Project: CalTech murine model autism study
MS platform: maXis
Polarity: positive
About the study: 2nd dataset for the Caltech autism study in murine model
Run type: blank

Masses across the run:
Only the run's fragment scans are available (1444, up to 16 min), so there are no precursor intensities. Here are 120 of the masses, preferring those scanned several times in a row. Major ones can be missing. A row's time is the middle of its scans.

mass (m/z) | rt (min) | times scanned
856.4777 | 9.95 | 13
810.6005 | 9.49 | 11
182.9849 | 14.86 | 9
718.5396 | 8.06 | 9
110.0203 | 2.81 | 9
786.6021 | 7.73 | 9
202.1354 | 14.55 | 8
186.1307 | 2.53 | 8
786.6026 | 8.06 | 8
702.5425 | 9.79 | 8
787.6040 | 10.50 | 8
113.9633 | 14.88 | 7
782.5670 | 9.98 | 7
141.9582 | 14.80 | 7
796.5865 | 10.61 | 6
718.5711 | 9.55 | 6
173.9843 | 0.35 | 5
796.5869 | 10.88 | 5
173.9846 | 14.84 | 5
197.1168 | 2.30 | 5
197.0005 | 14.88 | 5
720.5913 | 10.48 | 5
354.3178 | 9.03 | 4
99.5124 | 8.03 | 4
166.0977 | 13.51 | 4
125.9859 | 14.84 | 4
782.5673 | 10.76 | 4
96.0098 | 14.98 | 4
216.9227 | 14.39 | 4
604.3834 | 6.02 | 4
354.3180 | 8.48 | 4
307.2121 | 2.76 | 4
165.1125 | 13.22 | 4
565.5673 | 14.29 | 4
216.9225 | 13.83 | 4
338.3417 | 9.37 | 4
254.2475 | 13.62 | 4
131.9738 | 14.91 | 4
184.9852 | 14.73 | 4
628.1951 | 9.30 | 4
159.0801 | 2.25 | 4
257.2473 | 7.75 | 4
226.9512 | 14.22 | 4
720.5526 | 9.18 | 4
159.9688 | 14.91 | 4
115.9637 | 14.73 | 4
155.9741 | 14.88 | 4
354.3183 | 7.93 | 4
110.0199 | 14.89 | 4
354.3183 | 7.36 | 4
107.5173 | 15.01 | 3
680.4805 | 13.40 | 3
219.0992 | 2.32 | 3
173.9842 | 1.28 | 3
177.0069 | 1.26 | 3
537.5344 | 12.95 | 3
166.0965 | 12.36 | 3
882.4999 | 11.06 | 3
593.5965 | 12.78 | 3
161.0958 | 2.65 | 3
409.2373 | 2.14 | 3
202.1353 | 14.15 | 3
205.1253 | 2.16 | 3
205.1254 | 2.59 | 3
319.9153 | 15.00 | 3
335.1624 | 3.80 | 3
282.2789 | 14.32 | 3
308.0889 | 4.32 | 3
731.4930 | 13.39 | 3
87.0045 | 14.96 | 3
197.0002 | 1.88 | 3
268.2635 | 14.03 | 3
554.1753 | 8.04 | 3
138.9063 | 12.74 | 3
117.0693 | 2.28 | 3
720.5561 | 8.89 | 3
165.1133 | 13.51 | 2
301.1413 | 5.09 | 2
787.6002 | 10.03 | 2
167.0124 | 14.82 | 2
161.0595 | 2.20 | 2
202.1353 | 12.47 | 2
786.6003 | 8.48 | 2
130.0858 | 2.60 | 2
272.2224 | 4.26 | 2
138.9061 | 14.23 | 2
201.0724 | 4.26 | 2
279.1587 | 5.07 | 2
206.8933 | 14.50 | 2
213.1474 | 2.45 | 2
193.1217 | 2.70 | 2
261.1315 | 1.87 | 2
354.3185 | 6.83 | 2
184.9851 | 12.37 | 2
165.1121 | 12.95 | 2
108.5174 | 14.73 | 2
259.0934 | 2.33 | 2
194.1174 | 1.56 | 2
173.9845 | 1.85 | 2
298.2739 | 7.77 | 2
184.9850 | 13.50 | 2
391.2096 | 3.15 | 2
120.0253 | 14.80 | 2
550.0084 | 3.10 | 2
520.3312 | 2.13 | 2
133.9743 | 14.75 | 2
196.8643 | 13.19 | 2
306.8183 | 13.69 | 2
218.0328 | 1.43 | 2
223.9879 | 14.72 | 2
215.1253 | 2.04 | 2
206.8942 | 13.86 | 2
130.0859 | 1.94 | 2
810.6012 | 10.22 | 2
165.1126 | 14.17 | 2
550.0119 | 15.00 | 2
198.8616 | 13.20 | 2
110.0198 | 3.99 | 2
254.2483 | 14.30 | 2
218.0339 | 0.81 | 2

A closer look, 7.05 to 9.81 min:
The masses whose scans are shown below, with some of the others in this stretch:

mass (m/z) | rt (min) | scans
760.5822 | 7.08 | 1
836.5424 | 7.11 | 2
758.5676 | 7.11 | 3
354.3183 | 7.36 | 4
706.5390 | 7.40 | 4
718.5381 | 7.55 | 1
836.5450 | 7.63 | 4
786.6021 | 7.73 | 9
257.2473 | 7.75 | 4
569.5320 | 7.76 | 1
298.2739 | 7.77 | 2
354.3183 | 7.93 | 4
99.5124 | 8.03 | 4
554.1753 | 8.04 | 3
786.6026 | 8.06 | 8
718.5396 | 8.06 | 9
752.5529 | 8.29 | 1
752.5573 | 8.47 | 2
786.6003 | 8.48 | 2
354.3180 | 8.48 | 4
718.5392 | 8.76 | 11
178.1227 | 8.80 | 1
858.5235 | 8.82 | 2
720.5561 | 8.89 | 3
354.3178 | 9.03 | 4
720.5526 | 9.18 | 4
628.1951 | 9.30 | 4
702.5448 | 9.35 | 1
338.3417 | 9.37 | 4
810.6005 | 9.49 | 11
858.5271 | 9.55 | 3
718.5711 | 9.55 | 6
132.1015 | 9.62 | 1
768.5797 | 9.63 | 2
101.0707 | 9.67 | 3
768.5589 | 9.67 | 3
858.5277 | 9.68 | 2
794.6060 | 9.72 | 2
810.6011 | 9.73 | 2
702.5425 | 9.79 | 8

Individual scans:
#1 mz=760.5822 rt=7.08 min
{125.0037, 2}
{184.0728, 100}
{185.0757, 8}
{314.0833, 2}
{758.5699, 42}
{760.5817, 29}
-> Lipid: PC 34:1 (C42H82NO8P, [M+H]+).
Peak formulas, by exact mass:
760.5817 C42H83NO8P+ precursor
184.0728 C5H15NO4P+

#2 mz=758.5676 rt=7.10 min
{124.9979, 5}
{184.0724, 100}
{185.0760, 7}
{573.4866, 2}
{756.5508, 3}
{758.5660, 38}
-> Level 3: PC 34:2 | C42H80NO8P | [M+H]+.
Peak formulas, by exact mass:
758.5660 C42H81NO8P+ precursor
184.0724 C5H15NO4P+

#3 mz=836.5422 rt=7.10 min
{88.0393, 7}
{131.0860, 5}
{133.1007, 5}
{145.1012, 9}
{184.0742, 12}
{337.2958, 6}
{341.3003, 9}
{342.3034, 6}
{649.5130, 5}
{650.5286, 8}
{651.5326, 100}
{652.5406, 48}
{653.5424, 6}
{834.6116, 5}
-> PS 40:6, C46H78NO10P, [M+H]+; phosphatidylserine by its class-specific fragments. Only the total of carbons and double bonds is known.
Peak formulas, by exact mass:
652.5406 C39H75NO4P+
145.1012 C11H13+
133.1007 C10H13+
131.0860 C10H11+
88.0393 C3H6NO2+

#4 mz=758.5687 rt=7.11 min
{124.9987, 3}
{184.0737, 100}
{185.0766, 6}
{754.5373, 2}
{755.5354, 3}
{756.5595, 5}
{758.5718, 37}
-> phosphatidylcholine; PC 34:2; C42H80NO8P; [M+H]+.
Peak formulas, by exact mass:
758.5718 C42H81NO8P+ precursor
184.0737 C5H15NO4P+

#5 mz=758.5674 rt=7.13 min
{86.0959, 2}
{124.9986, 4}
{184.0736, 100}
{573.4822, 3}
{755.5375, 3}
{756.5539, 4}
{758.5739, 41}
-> phosphatidylcholine; PC 34:2; C42H80NO8P; [M+H]+.
Peak formulas, by exact mass:
758.5739 C42H81NO8P+ precursor
184.0736 C5H15NO4P+
124.9986 C2H6O4P+

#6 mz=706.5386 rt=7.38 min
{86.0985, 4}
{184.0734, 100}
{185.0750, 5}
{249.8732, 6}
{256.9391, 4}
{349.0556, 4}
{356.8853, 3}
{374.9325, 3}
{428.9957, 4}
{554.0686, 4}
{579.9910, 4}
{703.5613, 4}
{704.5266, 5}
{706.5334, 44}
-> Fragments are those of a phosphatidylcholine. Mass fits PC 30:0, C38H76NO8P, as [M+H]+.
Peak formulas, by exact mass:
706.5334 C38H77NO8P+ precursor
184.0734 C5H15NO4P+

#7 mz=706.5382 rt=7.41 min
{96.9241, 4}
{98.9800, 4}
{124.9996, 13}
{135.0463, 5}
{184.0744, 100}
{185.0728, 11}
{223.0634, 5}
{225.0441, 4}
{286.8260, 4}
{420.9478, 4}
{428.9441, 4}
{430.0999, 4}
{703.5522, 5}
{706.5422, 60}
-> PC 30:0, C38H76NO8P, [M+H]+; phosphatidylcholine by its class-specific fragments.
Peak formulas, by exact mass:
706.5422 C38H77NO8P+ precursor
124.9996 C2H6O4P+

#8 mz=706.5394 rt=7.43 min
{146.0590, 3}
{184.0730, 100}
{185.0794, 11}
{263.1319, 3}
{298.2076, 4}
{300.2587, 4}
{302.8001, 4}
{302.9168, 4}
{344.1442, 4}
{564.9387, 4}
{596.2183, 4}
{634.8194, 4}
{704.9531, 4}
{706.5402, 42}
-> [M+H]+ of PC 30:0, C38H76NO8P (rule-based lipid annotation).
Peak formulas, by exact mass:
706.5402 C38H77NO8P+ precursor
185.0794 C9H13O4+
184.0730 C5H15NO4P+

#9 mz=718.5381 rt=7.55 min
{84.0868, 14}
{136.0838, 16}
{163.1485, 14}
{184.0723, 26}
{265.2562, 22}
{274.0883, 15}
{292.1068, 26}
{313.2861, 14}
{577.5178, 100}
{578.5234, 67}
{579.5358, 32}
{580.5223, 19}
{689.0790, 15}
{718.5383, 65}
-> Ion formula C39H77NO8P+; adduct and structure open.
Peak formulas, by exact mass:
718.5383 C39H77NO8P+ precursor
579.5358 C37H71O4+
578.5234 C33H73NO4P+
577.5178 C37H69O4+
313.2861 C23H37+
184.0723 C5H15NO4P+
163.1485 C12H19+

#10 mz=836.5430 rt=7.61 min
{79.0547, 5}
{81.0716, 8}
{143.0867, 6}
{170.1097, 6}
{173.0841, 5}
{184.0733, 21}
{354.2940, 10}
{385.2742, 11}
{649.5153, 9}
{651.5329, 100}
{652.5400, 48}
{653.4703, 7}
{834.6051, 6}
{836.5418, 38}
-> phosphatidylserine; PS 40:6; C46H78NO10P; [M+H]+. Only the total of carbons and double bonds is known.
Peak formulas, by exact mass:
836.5418 C46H79NO10P+ precursor
652.5400 C39H75NO4P+
385.2742 C25H37O3+
79.0547 C6H7+

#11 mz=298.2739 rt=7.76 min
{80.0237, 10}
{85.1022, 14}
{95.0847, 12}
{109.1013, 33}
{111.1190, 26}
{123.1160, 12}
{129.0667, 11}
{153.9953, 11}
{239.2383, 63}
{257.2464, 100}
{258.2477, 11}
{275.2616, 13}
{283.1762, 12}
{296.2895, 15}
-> Ion formula C18H36NO2+; adduct and structure open.
Peak formulas, by exact mass:
257.2464 C16H33O2+ (C2H3N lost)
239.2383 C16H31O+ (C2H5NO lost)
123.1160 C9H15+
109.1013 C8H13+
95.0847 C7H11+
85.1022 C6H13+

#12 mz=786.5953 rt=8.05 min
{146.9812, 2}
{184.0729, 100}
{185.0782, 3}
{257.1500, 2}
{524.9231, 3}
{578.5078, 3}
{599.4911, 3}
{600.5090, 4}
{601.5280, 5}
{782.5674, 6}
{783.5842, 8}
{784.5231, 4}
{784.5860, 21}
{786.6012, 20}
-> Ion formula C44H85NO8P+; adduct and structure open.
Peak formulas, by exact mass:
786.6012 C44H85NO8P+ precursor
601.5280 C36H74O4P+
600.5090 C35H71NO4P+
184.0729 C5H15NO4P+

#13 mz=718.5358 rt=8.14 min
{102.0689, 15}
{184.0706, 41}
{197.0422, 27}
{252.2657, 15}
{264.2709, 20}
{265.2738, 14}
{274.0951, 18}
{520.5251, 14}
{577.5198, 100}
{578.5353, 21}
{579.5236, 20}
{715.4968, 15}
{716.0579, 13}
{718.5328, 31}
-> Ion formula probably C39H77NO8P+.

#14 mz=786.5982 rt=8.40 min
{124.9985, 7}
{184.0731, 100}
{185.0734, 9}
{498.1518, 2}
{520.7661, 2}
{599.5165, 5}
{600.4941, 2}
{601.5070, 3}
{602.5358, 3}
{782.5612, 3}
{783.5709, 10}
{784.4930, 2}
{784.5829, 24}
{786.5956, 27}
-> PC 36:2, C44H84NO8P, [M+H]+; phosphatidylcholine by its class-specific fragments.
Peak formulas, by exact mass:
786.5956 C44H85NO8P+ precursor
599.5165 C36H72O4P+
184.0731 C5H15NO4P+
124.9985 C2H6O4P+

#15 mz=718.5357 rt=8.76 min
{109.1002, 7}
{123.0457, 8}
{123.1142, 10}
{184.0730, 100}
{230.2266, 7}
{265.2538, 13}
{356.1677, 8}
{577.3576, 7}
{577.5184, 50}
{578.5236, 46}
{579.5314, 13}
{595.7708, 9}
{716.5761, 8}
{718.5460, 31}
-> Ion formula C39H77NO8P+; adduct and structure open.
Peak formulas, by exact mass:
579.5314 C37H71O4+
578.5236 C33H73NO4P+
577.5184 C37H69O4+
265.2538 C18H33O+
184.0730 C5H15NO4P+
109.1002 C8H13+

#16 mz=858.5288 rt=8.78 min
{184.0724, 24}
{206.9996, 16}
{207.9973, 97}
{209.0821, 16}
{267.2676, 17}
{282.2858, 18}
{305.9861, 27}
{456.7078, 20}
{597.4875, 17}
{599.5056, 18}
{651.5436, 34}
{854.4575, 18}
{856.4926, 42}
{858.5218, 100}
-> Probably PS 40:6, C46H78NO10P, as [M+Na]+. Another ion of the same compound would help confirm this.
Peak formulas, by exact mass:
858.5218 C46H78NNaO10P+ precursor
267.2676 C18H35O+
209.0821 C11H13O4+
207.9973 C3H8NNaO6P+

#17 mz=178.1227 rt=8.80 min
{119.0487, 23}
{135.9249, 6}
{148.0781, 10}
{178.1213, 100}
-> Ion formula C11H16NO+; adduct and structure open.
Peak formulas, by exact mass:
178.1213 C11H16NO+ precursor
119.0487 C8H7O+ (C3H9N lost)

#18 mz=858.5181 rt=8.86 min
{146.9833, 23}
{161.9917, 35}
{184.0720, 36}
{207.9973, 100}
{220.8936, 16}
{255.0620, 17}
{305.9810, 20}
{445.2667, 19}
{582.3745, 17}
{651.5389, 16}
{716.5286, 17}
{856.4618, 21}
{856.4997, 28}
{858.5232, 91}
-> A weak lead: PS 40:6, C46H78NO10P, [M+Na]+. Another ion of the same compound would help confirm this.
Peak formulas, by exact mass:
858.5232 C46H78NNaO10P+ precursor
207.9973 C3H8NNaO6P+
161.9917 C2H6NNaO4P+
146.9833 C4H4O4P+

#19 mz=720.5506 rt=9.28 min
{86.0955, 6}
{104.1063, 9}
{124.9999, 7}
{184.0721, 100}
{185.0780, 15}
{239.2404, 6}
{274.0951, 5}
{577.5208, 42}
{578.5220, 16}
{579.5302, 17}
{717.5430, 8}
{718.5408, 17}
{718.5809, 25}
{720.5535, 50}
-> Ion formula C39H79NO8P+; adduct and structure open.
Peak formulas, by exact mass:
720.5535 C39H79NO8P+ precursor
579.5302 C37H71O4+
577.5208 C37H69O4+
184.0721 C5H15NO4P+
124.9999 C2H6O4P+
104.1063 C5H14NO+
86.0955 C5H12N+

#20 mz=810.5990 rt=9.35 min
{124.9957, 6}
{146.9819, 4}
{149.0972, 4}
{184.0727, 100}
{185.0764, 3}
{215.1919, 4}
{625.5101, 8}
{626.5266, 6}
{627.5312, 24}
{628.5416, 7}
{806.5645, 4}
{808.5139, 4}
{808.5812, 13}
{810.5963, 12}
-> Ion C46H85NO8P+, likely [M+H]+ of C46H84NO8P; structure open. Class: Glycerophospholipids.
Peak formulas, by exact mass:
810.5963 C46H85NO8P+ precursor
627.5312 C41H71O4+
625.5101 C34H74O7P+
184.0727 C5H15NO4P+

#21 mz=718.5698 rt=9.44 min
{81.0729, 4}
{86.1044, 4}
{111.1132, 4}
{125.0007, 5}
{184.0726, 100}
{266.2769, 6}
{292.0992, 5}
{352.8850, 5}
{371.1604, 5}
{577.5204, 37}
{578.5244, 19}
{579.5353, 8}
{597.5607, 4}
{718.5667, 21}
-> [M+H]+ of PC O-32:1, C40H80NO7P (rule-based lipid annotation).
Peak formulas, by exact mass:
718.5667 C40H81NO7P+ precursor
579.5353 C37H71O4+
578.5244 C33H73NO4P+
577.5204 C37H69O4+
184.0726 C5H15NO4P+
125.0007 C2H6O4P+

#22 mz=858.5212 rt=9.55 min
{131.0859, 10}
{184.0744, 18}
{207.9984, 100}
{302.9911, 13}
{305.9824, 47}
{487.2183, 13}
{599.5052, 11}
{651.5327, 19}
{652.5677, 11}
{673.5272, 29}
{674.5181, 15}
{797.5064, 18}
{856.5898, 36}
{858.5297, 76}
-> Probably PS 40:6, C46H78NO10P, as [M+Na]+. Another ion of the same compound would help confirm this.
Peak formulas, by exact mass:
858.5297 C46H78NNaO10P+ precursor
797.5064 C45H75NaO8P+ (CH3NO2 lost)
487.2183 C25H37NaO6P+
131.0859 C10H11+

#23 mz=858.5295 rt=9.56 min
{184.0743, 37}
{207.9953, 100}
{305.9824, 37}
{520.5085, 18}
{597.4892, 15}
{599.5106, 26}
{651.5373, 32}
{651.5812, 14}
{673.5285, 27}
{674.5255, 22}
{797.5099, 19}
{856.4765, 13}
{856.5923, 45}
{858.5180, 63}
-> Probably PS 40:6, C46H78NO10P, as [M+Na]+. Another ion of the same compound would help confirm this.
Peak formulas, by exact mass:
858.5180 C46H78NNaO10P+ precursor
597.4892 C39H65O4+

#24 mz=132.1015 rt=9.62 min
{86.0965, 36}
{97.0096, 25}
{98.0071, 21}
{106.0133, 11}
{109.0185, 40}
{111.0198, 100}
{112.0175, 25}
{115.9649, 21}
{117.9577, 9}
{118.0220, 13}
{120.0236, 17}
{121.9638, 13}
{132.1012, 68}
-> Ion formula probably C6H14NO2+. Some main peaks are unassigned, so the spectrum may be mixed.

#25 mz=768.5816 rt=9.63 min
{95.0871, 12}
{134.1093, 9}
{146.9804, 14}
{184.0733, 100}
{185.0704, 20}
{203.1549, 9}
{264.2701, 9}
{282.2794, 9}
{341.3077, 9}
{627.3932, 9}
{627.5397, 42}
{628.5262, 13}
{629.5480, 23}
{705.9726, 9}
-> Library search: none. No confident formula.

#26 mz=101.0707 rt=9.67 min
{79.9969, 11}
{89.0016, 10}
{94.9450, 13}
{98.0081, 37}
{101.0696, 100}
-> Ion formula probably C4H9N2O+.

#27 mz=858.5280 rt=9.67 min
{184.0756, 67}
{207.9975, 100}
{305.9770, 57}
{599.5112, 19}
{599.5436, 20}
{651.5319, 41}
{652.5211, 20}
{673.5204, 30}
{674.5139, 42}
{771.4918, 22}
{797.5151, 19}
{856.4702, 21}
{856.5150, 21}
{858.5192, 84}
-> A weak lead: PS 40:6, C46H78NO10P, [M+Na]+.
Peak formulas, by exact mass:
207.9975 C3H8NNaO6P+
184.0756 C12H10NO+

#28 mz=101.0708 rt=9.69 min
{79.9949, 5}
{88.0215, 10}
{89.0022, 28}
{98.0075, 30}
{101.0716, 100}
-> Ion formula probably C4H9N2O+. This scan alone may not settle the call.

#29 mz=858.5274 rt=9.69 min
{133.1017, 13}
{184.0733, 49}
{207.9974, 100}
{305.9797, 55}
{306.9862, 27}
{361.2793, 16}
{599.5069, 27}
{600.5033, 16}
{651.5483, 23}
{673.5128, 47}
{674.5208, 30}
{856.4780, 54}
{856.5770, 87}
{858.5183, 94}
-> Ion formula probably C48H77NO10P+.
Peak formulas, by exact mass:
858.5183 C48H77NO10P+ precursor
651.5483 C47H71O+
184.0733 C5H15NO4P+
133.1017 C10H13+

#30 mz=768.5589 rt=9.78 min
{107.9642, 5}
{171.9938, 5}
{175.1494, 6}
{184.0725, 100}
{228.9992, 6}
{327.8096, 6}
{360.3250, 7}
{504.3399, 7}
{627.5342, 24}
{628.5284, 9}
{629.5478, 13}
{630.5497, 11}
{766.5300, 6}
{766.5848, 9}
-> Ion formula probably C43H79NO8P+.
Peak formulas, by exact mass:
629.5478 C41H73O4+
628.5284 C40H70NO4+
627.5342 C41H71O4+
504.3399 C26H51NO6P+
360.3250 C24H42NO+
184.0725 C5H15NO4P+

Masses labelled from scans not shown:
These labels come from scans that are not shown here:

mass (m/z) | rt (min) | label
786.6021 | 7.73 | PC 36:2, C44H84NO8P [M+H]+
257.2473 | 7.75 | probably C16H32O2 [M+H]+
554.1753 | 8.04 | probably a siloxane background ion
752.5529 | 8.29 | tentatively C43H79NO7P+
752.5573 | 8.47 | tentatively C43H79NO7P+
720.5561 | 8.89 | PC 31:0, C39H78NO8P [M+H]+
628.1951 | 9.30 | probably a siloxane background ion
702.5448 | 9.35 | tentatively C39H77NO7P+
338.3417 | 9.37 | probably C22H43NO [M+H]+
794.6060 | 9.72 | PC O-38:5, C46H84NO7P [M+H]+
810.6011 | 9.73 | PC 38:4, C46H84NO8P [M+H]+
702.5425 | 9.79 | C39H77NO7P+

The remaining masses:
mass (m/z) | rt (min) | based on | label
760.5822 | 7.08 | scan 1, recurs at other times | PC 34:1, C42H82NO8P [M+H]+ (perhaps background, or a peak's tail)
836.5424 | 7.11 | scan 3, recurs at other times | PS 40:6, C46H78NO10P [M+H]+ (perhaps background, or a peak's tail)
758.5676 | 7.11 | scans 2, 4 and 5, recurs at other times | PC 34:2, C42H80NO8P [M+H]+ (perhaps background, or a peak's tail)
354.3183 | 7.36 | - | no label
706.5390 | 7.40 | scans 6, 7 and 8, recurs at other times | PC 30:0, C38H76NO8P [M+H]+ (perhaps background, or a peak's tail)
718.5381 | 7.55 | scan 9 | C39H77NO8P+
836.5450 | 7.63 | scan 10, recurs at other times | PS 40:6, C46H78NO10P [M+H]+ (perhaps background, or a peak's tail)
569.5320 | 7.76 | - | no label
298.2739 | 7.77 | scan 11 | C18H36NO2+
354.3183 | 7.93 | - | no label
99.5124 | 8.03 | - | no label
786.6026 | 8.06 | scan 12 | C44H85NO8P+
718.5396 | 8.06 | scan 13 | tentatively C39H77NO8P+
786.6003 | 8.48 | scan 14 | PC 36:2, C44H84NO8P [M+H]+
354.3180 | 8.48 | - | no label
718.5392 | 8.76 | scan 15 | C39H77NO8P+
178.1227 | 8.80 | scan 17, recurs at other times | C11H16NO+ (perhaps background, or a peak's tail)
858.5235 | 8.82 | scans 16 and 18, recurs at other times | likely PS 40:6, C46H78NO10P [M+Na]+ (perhaps background, or a peak's tail)
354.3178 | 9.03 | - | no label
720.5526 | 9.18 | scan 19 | C39H79NO8P+
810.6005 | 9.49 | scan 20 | probably C46H84NO8P [M+H]+
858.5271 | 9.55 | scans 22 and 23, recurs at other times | likely PS 40:6, C46H78NO10P [M+Na]+ (perhaps background, or a peak's tail)
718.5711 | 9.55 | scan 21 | PC O-32:1, C40H80NO7P [M+H]+
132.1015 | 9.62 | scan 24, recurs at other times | tentatively C6H14NO2+ (the spectrum may be mixed) (perhaps background, or a peak's tail)
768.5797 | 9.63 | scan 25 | no label
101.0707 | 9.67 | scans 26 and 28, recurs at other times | tentatively C4H9N2O+ (perhaps background, or a peak's tail)
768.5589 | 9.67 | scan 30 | tentatively C43H79NO8P+
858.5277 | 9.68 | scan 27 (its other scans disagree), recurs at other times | tentatively PS 40:6, C46H78NO10P [M+Na]+ (perhaps background, or a peak's tail)